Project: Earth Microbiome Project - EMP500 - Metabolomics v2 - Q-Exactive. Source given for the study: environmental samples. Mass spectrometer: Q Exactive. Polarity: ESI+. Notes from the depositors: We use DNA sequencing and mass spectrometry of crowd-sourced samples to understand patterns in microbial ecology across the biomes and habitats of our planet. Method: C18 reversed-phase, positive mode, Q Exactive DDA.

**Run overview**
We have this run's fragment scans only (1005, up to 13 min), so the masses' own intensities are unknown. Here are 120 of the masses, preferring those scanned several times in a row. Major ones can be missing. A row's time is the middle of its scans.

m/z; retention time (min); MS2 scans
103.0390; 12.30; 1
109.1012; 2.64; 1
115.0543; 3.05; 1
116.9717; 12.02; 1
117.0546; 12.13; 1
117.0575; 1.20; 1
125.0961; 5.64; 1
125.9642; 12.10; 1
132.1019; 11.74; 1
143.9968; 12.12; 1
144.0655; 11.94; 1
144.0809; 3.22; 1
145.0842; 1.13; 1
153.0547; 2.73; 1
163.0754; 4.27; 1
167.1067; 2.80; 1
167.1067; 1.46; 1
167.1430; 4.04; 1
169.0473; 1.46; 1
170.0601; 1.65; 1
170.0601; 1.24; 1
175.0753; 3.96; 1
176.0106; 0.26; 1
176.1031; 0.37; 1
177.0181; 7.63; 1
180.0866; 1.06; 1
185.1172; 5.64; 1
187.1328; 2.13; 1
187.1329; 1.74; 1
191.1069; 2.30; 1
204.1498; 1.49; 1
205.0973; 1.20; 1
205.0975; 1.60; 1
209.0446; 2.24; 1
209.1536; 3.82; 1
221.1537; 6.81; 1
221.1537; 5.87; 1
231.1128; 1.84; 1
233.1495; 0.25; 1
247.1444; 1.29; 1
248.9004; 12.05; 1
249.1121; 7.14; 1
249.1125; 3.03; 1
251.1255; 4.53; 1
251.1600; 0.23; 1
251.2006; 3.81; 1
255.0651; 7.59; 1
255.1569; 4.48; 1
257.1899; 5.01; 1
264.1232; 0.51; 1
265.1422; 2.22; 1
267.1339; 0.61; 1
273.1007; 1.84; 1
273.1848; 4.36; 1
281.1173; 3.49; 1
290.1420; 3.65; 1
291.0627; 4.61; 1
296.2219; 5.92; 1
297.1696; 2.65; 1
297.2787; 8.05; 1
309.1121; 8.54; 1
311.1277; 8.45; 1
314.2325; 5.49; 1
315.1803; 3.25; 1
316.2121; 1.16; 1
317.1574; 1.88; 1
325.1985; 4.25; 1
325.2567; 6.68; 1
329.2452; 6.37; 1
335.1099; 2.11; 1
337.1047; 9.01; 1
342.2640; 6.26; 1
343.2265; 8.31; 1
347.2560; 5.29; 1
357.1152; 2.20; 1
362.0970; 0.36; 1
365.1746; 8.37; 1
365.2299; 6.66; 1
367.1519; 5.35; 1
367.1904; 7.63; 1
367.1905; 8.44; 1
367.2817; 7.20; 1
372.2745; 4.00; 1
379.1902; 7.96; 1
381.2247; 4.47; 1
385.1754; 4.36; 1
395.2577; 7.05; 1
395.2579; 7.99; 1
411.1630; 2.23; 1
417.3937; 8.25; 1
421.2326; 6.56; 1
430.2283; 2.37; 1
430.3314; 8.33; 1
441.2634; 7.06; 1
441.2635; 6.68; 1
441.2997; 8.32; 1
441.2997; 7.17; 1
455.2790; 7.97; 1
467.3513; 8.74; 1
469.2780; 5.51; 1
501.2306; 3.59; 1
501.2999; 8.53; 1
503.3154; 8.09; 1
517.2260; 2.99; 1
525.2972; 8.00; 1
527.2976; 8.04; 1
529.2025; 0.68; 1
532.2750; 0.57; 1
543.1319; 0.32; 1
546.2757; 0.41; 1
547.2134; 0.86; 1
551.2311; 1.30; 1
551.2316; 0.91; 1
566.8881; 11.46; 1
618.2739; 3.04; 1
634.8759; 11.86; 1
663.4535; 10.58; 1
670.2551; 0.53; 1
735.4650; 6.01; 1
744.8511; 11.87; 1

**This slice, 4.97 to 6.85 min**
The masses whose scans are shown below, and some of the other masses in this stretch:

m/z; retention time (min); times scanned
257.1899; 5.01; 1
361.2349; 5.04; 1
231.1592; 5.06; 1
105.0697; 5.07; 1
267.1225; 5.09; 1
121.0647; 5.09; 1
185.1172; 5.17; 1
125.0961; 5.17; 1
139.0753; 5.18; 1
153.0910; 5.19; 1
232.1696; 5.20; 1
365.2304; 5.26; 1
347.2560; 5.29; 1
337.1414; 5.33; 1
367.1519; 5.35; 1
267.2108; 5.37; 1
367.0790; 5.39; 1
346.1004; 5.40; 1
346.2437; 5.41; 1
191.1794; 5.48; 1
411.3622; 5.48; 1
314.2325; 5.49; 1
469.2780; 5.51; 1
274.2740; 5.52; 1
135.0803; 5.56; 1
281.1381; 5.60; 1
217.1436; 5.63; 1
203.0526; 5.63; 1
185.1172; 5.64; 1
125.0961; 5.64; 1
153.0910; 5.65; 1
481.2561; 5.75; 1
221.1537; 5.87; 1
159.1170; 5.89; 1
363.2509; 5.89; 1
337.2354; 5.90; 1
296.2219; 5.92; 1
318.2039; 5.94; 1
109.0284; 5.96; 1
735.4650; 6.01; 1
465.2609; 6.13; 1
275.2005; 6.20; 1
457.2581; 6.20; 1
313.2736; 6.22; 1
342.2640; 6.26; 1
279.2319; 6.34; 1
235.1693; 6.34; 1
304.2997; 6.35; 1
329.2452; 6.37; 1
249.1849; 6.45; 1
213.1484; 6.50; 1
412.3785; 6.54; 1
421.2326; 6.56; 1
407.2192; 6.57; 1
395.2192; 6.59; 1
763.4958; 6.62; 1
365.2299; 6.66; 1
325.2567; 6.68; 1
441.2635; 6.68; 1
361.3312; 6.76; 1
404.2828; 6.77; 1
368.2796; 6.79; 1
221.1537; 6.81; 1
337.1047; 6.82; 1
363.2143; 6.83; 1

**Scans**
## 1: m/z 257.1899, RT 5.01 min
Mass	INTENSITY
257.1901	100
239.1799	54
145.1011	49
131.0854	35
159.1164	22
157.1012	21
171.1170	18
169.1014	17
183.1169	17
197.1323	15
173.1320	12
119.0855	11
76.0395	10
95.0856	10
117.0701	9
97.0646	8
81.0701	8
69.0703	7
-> Composition C18H25O+; not identified further.
Peak formulas, by exact mass: 257.1901 C18H25O+ precursor; 239.1799 C18H23+ loss of H2O; 197.1323 C15H17+ loss of C3H8O; 183.1169 C14H15+ loss of C4H10O; 173.1320 C13H17+ loss of C5H8O; 171.1170 C13H15+ loss of C5H10O; 169.1014 C13H13+ loss of C5H12O; 159.1164 C12H15+ loss of C6H10O; 157.1012 C12H13+; 145.1011 C11H13+; 131.0854 C10H11+; 119.0855 C9H11+; 117.0701 C9H9+; 97.0646 C6H9O+; 95.0856 C7H11+; 81.0701 C6H9+; 69.0703 C5H9+

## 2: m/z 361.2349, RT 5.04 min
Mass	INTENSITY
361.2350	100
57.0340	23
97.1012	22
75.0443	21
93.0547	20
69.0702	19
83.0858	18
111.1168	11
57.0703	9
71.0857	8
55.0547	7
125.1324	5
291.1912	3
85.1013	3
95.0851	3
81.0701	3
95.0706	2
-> Ion formula probably C20H34NaO4+. This ion alone may not settle the call.
Peak formulas, by exact mass: 361.2350 C20H34NaO4+ precursor; 125.1324 C9H17+; 111.1168 C8H15+; 97.1012 C7H13+; 95.0851 C7H11+; 93.0547 C3H9O3+; 85.1013 C6H13+; 83.0858 C6H11+; 81.0701 C6H9+; 75.0443 C3H7O2+; 71.0857 C5H11+; 69.0702 C5H9+; 57.0703 C4H9+; 57.0340 C3H5O+; 55.0547 C4H7+

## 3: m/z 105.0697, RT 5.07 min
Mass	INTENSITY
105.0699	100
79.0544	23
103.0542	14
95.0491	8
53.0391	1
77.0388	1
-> Composition C8H9+; not identified further.
Peak formulas, by exact mass: 105.0699 C8H9+ precursor; 79.0544 C6H7+ loss of C2H2; 77.0388 C6H5+ loss of C2H4; 53.0391 C4H5+ loss of C4H4

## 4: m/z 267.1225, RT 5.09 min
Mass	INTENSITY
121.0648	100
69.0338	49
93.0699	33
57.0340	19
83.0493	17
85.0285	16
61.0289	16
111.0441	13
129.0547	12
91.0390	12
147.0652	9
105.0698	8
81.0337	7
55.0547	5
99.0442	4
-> Composition C14H19O5+; not identified further.
Peak formulas, by exact mass: 147.0652 C6H11O4+; 129.0547 C6H9O3+; 121.0648 C8H9O+; 111.0441 C6H7O2+; 105.0698 C8H9+; 99.0442 C5H7O2+; 93.0699 C7H9+; 91.0390 C3H7O3+; 85.0285 C4H5O2+; 83.0493 C5H7O+; 81.0337 C5H5O+; 69.0338 C4H5O+; 61.0289 C2H5O2+; 57.0340 C3H5O+; 55.0547 C4H7+
Ranked candidates for C14H20O6 [M+H-H2O]+: 6% Cc1ccc(C2OC(CO)C(O)C(C(O)CO)O2)cc1; 6% Cc1ccc(C2OCC(O)C(C(O)C(O)CO)O2)cc1; 88% other

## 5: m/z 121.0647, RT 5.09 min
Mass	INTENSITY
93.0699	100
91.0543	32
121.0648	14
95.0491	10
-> Composition C8H9O+; not identified further.
Peak formulas, by exact mass: 121.0648 C8H9O+ precursor; 95.0491 C6H7O+ loss of C2H2; 93.0699 C7H9+ loss of CO; 91.0543 C7H7+ loss of CH2O

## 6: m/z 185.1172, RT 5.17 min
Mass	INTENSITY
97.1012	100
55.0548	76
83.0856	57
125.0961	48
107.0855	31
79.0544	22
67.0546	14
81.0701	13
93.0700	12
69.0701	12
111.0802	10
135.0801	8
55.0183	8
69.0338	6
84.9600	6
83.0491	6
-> Composition C10H17O3+; not identified further.
Peak formulas, by exact mass: 135.0801 C9H11O+; 125.0961 C8H13O+ loss of C2H4O2; 111.0802 C7H11O+ loss of C3H6O2; 107.0855 C8H11+ loss of C2H6O3; 97.1012 C7H13+ loss of C3H4O3; 93.0700 C7H9+ loss of C3H8O3; 83.0856 C6H11+; 83.0491 C5H7O+; 81.0701 C6H9+; 79.0544 C6H7+; 69.0701 C5H9+; 69.0338 C4H5O+; 67.0546 C5H7+; 55.0548 C4H7+; 55.0183 C3H3O+

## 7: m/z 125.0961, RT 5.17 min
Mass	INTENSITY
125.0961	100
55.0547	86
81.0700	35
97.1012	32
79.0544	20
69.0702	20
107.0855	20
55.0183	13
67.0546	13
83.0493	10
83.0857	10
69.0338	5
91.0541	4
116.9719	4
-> Composition C8H13O+; not identified further. Possibly formed in the source.
Peak formulas, by exact mass: 125.0961 C8H13O+ precursor; 107.0855 C8H11+ loss of H2O; 97.1012 C7H13+ loss of CO; 91.0541 C7H7+; 83.0857 C6H11+ loss of C2H2O; 83.0493 C5H7O+ loss of C3H6; 81.0700 C6H9+ loss of C2H4O; 79.0544 C6H7+ loss of C2H6O; 69.0702 C5H9+ loss of C3H4O; 69.0338 C4H5O+ loss of C4H8; 67.0546 C5H7+ loss of C3H6O; 55.0547 C4H7+ loss of C4H6O; 55.0183 C3H3O+ loss of C5H10

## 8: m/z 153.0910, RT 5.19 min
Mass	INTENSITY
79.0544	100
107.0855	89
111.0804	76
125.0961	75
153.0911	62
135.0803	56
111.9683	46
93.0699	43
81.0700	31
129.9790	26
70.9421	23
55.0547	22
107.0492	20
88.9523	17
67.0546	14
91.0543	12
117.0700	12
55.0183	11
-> Composition C9H13O2+; not identified further.
Peak formulas, by exact mass: 153.0911 C9H13O2+ precursor; 135.0803 C9H11O+ loss of H2O; 125.0961 C8H13O+ loss of CO; 117.0700 C9H9+ loss of 2 H2O; 111.0804 C7H11O+ loss of C2H2O; 107.0855 C8H11+ loss of CH2O2; 107.0492 C7H7O+ loss of C2H6O; 93.0699 C7H9+ loss of C2H4O2; 91.0543 C7H7+ loss of C2H6O2; 81.0700 C6H9+ loss of C3H4O2; 79.0544 C6H7+ loss of C3H6O2; 67.0546 C5H7+ loss of C4H6O2; 55.0547 C4H7+ loss of C5H6O2; 55.0183 C3H3O+ loss of C6H10O

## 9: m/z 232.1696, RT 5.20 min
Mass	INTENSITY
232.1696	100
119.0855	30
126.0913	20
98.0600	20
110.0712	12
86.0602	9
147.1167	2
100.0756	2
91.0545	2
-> Composition C15H22NO+; not identified further.
Peak formulas, by exact mass: 232.1696 C15H22NO+ precursor; 147.1167 C11H15+ loss of C4H7NO; 126.0913 C7H12NO+; 119.0855 C9H11+; 100.0756 C5H10NO+; 98.0600 C5H8NO+; 91.0545 C7H7+; 86.0602 C4H8NO+

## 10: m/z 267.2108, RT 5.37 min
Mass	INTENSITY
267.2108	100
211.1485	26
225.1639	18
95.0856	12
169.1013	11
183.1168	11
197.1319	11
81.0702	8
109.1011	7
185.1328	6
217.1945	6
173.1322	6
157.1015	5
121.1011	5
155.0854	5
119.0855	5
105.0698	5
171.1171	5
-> Composition C20H27+; not identified further.
Peak formulas, by exact mass: 267.2108 C20H27+ precursor; 225.1639 C17H21+ loss of C3H6; 217.1945 C16H25+ loss of C4H2; 211.1485 C16H19+ loss of C4H8; 197.1319 C15H17+ loss of C5H10; 185.1328 C14H17+ loss of C6H10; 183.1168 C14H15+ loss of C6H12; 173.1322 C13H17+ loss of C7H10; 171.1171 C13H15+ loss of C7H12; 169.1013 C13H13+ loss of C7H14; 157.1015 C12H13+; 155.0854 C12H11+; 121.1011 C9H13+; 119.0855 C9H11+; 109.1011 C8H13+; 105.0698 C8H9+; 95.0856 C7H11+; 81.0702 C6H9+

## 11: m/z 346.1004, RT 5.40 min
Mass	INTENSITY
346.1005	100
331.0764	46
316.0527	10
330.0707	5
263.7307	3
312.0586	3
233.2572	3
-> Composition C18H17O7+; not identified further. The selected precursor is its M+1 isotope peak.

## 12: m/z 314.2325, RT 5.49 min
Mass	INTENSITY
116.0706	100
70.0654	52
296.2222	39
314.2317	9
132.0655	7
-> Composition C17H32NO4+; not identified further. Class: Carboxylic acids and derivatives.
Peak formulas, by exact mass: 314.2317 C17H32NO4+ precursor; 296.2222 C17H30NO3+ loss of H2O; 132.0655 C5H10NO3+; 116.0706 C5H10NO2+; 70.0654 C4H8N+

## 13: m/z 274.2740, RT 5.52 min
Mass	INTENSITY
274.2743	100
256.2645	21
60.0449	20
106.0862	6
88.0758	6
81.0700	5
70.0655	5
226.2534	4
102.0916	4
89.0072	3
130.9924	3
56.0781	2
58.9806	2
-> Composition C16H36NO2+; not identified further.
Peak formulas, by exact mass: 274.2743 C16H36NO2+ precursor; 256.2645 C16H34NO+ loss of H2O; 226.2534 C15H32N+ loss of CH4O2; 106.0862 C4H12NO2+; 102.0916 C5H12NO+; 88.0758 C4H10NO+; 81.0700 C6H9+; 70.0655 C4H8N+; 60.0449 C2H6NO+
Ranked candidates for C16H32O2 [M+NH4]+: 21% Palmitic acid, CCCCCCCCCCCCCCCC(=O)O; 79% other

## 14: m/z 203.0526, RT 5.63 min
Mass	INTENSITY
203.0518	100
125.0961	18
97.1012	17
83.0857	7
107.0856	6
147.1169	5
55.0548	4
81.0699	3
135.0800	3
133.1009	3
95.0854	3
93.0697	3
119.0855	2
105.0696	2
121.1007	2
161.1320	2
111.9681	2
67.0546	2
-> Ion formula probably C6H12NaO6+. The call may need more than this one scan.

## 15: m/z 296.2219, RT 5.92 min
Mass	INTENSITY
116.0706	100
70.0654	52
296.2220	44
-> Composition C17H30NO3+; not identified further.
Peak formulas, by exact mass: 296.2220 C17H30NO3+ precursor; 116.0706 C5H10NO2+; 70.0654 C4H8N+

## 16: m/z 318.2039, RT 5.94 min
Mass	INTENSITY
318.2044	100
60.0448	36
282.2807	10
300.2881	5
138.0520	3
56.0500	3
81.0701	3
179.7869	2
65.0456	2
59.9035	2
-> Composition C17H29NNaO3+; not identified further. This ion alone may not settle the call.
Peak formulas, by exact mass: 318.2044 C17H29NNaO3+ precursor; 138.0520 C5H9NNaO2+; 81.0701 C6H9+; 60.0448 C2H6NO+; 56.0500 C3H6N+

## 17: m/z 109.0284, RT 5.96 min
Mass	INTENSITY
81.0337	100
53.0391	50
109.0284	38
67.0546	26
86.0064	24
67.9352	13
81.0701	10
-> Composition C6H5O2+; not identified further.
Peak formulas, by exact mass: 109.0284 C6H5O2+ precursor; 81.0337 C5H5O+ loss of CO; 53.0391 C4H5+ loss of C2O2

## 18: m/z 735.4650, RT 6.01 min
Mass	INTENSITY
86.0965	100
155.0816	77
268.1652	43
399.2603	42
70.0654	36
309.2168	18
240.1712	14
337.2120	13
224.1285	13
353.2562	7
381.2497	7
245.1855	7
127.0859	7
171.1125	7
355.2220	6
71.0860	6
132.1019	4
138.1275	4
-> Ion formula probably C37H63N6O9+.
Peak formulas, by exact mass: 399.2603 C19H35N4O5+; 381.2497 C19H33N4O4+; 355.2220 C18H31N2O5+; 337.2120 C18H29N2O4+; 309.2168 C17H29N2O3+; 268.1652 C13H22N3O3+; 245.1855 C12H25N2O3+; 240.1712 C12H22N3O2+; 224.1285 C12H18NO3+; 171.1125 C8H15N2O2+; 155.0816 C7H11N2O2+; 138.1275 C9H16N+; 132.1019 C6H14NO2+; 127.0859 C6H11N2O+; 86.0965 C5H12N+; 71.0860 C5H11+; 70.0654 C4H8N+

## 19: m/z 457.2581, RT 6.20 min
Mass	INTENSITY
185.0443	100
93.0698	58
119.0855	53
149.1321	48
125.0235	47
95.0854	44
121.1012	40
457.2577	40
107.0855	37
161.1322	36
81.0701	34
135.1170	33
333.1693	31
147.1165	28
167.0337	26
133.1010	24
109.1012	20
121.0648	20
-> Composition C27H37O6+; not identified further.
Peak formulas, by exact mass: 457.2577 C27H37O6+ precursor; 333.1693 C19H25O5+; 185.0443 C8H9O5+; 167.0337 C8H7O4+; 161.1322 C12H17+; 149.1321 C11H17+; 147.1165 C11H15+; 135.1170 C10H15+; 133.1010 C10H13+; 125.0235 C6H5O3+; 121.1012 C9H13+; 121.0648 C8H9O+; 119.0855 C9H11+; 109.1012 C8H13+; 107.0855 C8H11+; 95.0854 C7H11+; 93.0698 C7H9+; 81.0701 C6H9+

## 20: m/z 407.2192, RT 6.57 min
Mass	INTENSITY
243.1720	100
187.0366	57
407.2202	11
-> Ion formula probably C24H32NaO4+.
Peak formulas, by exact mass: 407.2202 C24H32NaO4+ precursor; 243.1720 C15H24NaO+; 187.0366 C9H8NaO3+

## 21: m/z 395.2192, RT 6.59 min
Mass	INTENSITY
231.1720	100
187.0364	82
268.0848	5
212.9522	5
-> Composition C23H32NaO4+; not identified further.
Peak formulas, by exact mass: 231.1720 C14H24NaO+; 187.0364 C9H8NaO3+

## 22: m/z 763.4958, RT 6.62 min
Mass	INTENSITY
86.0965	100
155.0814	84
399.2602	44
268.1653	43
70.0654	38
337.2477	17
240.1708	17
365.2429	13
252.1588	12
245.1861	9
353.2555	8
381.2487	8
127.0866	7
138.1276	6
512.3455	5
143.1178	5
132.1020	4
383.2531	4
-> Low-mass fragments fit 155.0814 C7H11N2O2+, 143.1178 C7H15N2O+, 138.1276 C9H16N+, 127.0866 C6H11N2O+, 86.0965 C5H12N+, 70.0654 C4H8N+. Often a marker: 86.0965 (leucine or isoleucine immonium), 70.0654 (proline immonium); isomers are possible. No formula scored well. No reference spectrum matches.

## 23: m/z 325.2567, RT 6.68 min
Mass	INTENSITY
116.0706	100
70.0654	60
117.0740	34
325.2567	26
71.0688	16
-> Low-mass fragments fit 116.0706 C5H10NO2+, 70.0654 C4H8N+. Often a marker: 70.0654 (proline immonium); isomers are possible. No formula scored well. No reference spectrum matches.

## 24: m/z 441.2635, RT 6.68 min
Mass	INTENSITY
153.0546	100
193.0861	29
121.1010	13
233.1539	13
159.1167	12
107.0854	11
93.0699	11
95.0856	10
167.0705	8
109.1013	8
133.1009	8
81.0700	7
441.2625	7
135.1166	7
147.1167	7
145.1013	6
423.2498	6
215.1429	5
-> Composition C27H37O5+; not identified further.
Peak formulas, by exact mass: 441.2625 C27H37O5+ precursor; 233.1539 C15H21O2+; 215.1429 C15H19O+; 193.0861 C11H13O3+; 167.0705 C9H11O3+; 159.1167 C12H15+; 153.0546 C8H9O3+; 147.1167 C11H15+; 145.1013 C11H13+; 135.1166 C10H15+; 133.1009 C10H13+; 121.1010 C9H13+; 109.1013 C8H13+; 107.0854 C8H11+; 95.0856 C7H11+; 93.0699 C7H9+; 81.0700 C6H9+

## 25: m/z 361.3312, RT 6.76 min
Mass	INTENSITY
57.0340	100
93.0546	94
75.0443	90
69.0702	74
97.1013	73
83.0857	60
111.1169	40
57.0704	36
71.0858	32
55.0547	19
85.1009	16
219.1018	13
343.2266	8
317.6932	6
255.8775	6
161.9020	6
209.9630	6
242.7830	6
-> Tentatively 3-(12-hydroxyoctadecoxy)propane-1,2-diol, CCCCCCC(O)CCCCCCCCCCCOCC(O)CO or a related isomer (C21H44O4, [M+H]+). Class: Glycerolipids.
Peak formulas, by exact mass: 111.1169 C8H15+; 97.1013 C7H13+; 93.0546 C3H9O3+; 85.1009 C6H13+; 83.0857 C6H11+; 75.0443 C3H7O2+; 71.0858 C5H11+; 69.0702 C5H9+; 57.0704 C4H9+; 57.0340 C3H5O+; 55.0547 C4H7+

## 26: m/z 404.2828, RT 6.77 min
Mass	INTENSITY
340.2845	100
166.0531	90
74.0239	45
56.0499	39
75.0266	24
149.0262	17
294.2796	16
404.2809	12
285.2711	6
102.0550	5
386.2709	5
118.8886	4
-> Likely formula C21H41NO4S ([M+H]+, ion C21H42NO4S+). Class: Carboxylic acids and derivatives.
Peak formulas, by exact mass: 404.2809 C21H42NO4S+ precursor; 340.2845 C20H38NO3+ loss of CH4OS; 294.2796 C19H36NO+; 166.0531 C5H12NO3S+; 149.0262 C5H9O3S+; 102.0550 C4H8NO2+; 75.0266 C3H7S+; 74.0239 C2H4NO2+; 56.0499 C3H6N+
Ranked candidates for C21H41NO4S [M+H]+: 16% 2-(hexadecanoylamino)-4-methylsulfinylbutanoic acid, CCCCCCCCCCCCCCCC(=O)NC(CCS(C)=O)C(=O)O (in silico); 84% other

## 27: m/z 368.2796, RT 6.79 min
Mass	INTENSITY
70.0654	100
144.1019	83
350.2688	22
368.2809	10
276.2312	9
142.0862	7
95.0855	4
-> Composition C21H38NO4+; not identified further.
Peak formulas, by exact mass: 368.2809 C21H38NO4+ precursor; 350.2688 C21H36NO3+ loss of H2O; 276.2312 C18H30NO+ loss of C3H8O3; 144.1019 C7H14NO2+; 142.0862 C7H12NO2+; 95.0855 C7H11+; 70.0654 C4H8N+

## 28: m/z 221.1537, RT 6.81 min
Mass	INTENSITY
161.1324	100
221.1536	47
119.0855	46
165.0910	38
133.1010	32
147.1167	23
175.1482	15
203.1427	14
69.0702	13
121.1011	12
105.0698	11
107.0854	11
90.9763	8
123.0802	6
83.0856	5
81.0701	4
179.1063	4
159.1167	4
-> Composition C14H21O2+; not identified further.
Peak formulas, by exact mass: 221.1536 C14H21O2+ precursor; 203.1427 C14H19O+ loss of H2O; 179.1063 C11H15O2+ loss of C3H6; 175.1482 C13H19+ loss of CH2O2; 165.0910 C10H13O2+ loss of C4H8; 161.1324 C12H17+ loss of C2H4O2; 159.1167 C12H15+ loss of C2H6O2; 147.1167 C11H15+ loss of C3H6O2; 133.1010 C10H13+ loss of C4H8O2; 123.0802 C8H11O+ loss of C6H10O; 121.1011 C9H13+; 119.0855 C9H11+; 107.0854 C8H11+; 105.0698 C8H9+; 83.0856 C6H11+; 81.0701 C6H9+; 69.0702 C5H9+

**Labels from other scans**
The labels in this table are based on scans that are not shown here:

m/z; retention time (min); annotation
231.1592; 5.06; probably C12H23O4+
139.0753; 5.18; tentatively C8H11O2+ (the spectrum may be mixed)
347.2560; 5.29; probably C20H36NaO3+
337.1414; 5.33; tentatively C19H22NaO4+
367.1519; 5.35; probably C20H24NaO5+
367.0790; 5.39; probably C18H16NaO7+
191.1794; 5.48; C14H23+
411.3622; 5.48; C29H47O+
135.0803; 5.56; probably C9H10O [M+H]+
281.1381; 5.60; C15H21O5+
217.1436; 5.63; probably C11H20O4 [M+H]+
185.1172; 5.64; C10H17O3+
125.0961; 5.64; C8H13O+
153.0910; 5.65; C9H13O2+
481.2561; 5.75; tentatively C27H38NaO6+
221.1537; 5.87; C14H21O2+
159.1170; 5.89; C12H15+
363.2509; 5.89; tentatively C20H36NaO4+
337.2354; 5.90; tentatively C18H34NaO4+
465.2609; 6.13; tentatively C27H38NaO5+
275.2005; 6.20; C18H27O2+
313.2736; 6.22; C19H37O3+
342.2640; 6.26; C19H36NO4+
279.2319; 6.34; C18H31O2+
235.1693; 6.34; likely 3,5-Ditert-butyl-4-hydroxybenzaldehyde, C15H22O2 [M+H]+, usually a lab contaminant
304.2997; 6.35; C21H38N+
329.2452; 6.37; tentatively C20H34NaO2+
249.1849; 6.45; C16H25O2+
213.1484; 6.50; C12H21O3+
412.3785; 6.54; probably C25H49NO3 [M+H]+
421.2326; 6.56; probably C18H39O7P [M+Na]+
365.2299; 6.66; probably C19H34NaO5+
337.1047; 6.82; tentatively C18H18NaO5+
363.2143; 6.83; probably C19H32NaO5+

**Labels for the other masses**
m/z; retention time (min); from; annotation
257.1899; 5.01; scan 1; C18H25O+
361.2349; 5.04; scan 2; tentatively C20H34NaO4+
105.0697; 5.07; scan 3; C8H9+
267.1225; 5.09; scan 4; C14H19O5+
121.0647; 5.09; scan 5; C8H9O+
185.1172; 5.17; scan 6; C10H17O3+
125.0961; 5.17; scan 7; C8H13O+
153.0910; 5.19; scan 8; C9H13O2+
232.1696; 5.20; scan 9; C15H22NO+
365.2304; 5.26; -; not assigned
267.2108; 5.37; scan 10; C20H27+
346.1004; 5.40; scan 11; perhaps an isotope peak of C18H17O7+
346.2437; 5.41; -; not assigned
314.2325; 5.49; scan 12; C17H32NO4+
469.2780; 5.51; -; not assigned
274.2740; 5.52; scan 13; C16H36NO2+
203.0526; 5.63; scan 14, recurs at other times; tentatively C6H12NaO6+ (perhaps background, or a peak's tail)
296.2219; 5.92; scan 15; C17H30NO3+
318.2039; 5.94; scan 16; probably C17H29NNaO3+
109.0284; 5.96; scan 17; C6H5O2+
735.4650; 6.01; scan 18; tentatively C37H63N6O9+
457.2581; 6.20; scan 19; C27H37O6+
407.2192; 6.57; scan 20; tentatively C24H32NaO4+
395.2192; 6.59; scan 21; C23H32NaO4+
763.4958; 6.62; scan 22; not assigned
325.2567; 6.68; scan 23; not assigned
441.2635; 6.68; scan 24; C27H37O5+
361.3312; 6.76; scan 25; tentatively 3-(12-hydroxyoctadecoxy)propane-1,2-diol or an isomer, C21H44O4 [M+H]+
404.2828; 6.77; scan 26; probably C21H41NO4S [M+H]+
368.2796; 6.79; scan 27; C21H38NO4+
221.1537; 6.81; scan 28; C14H21O2+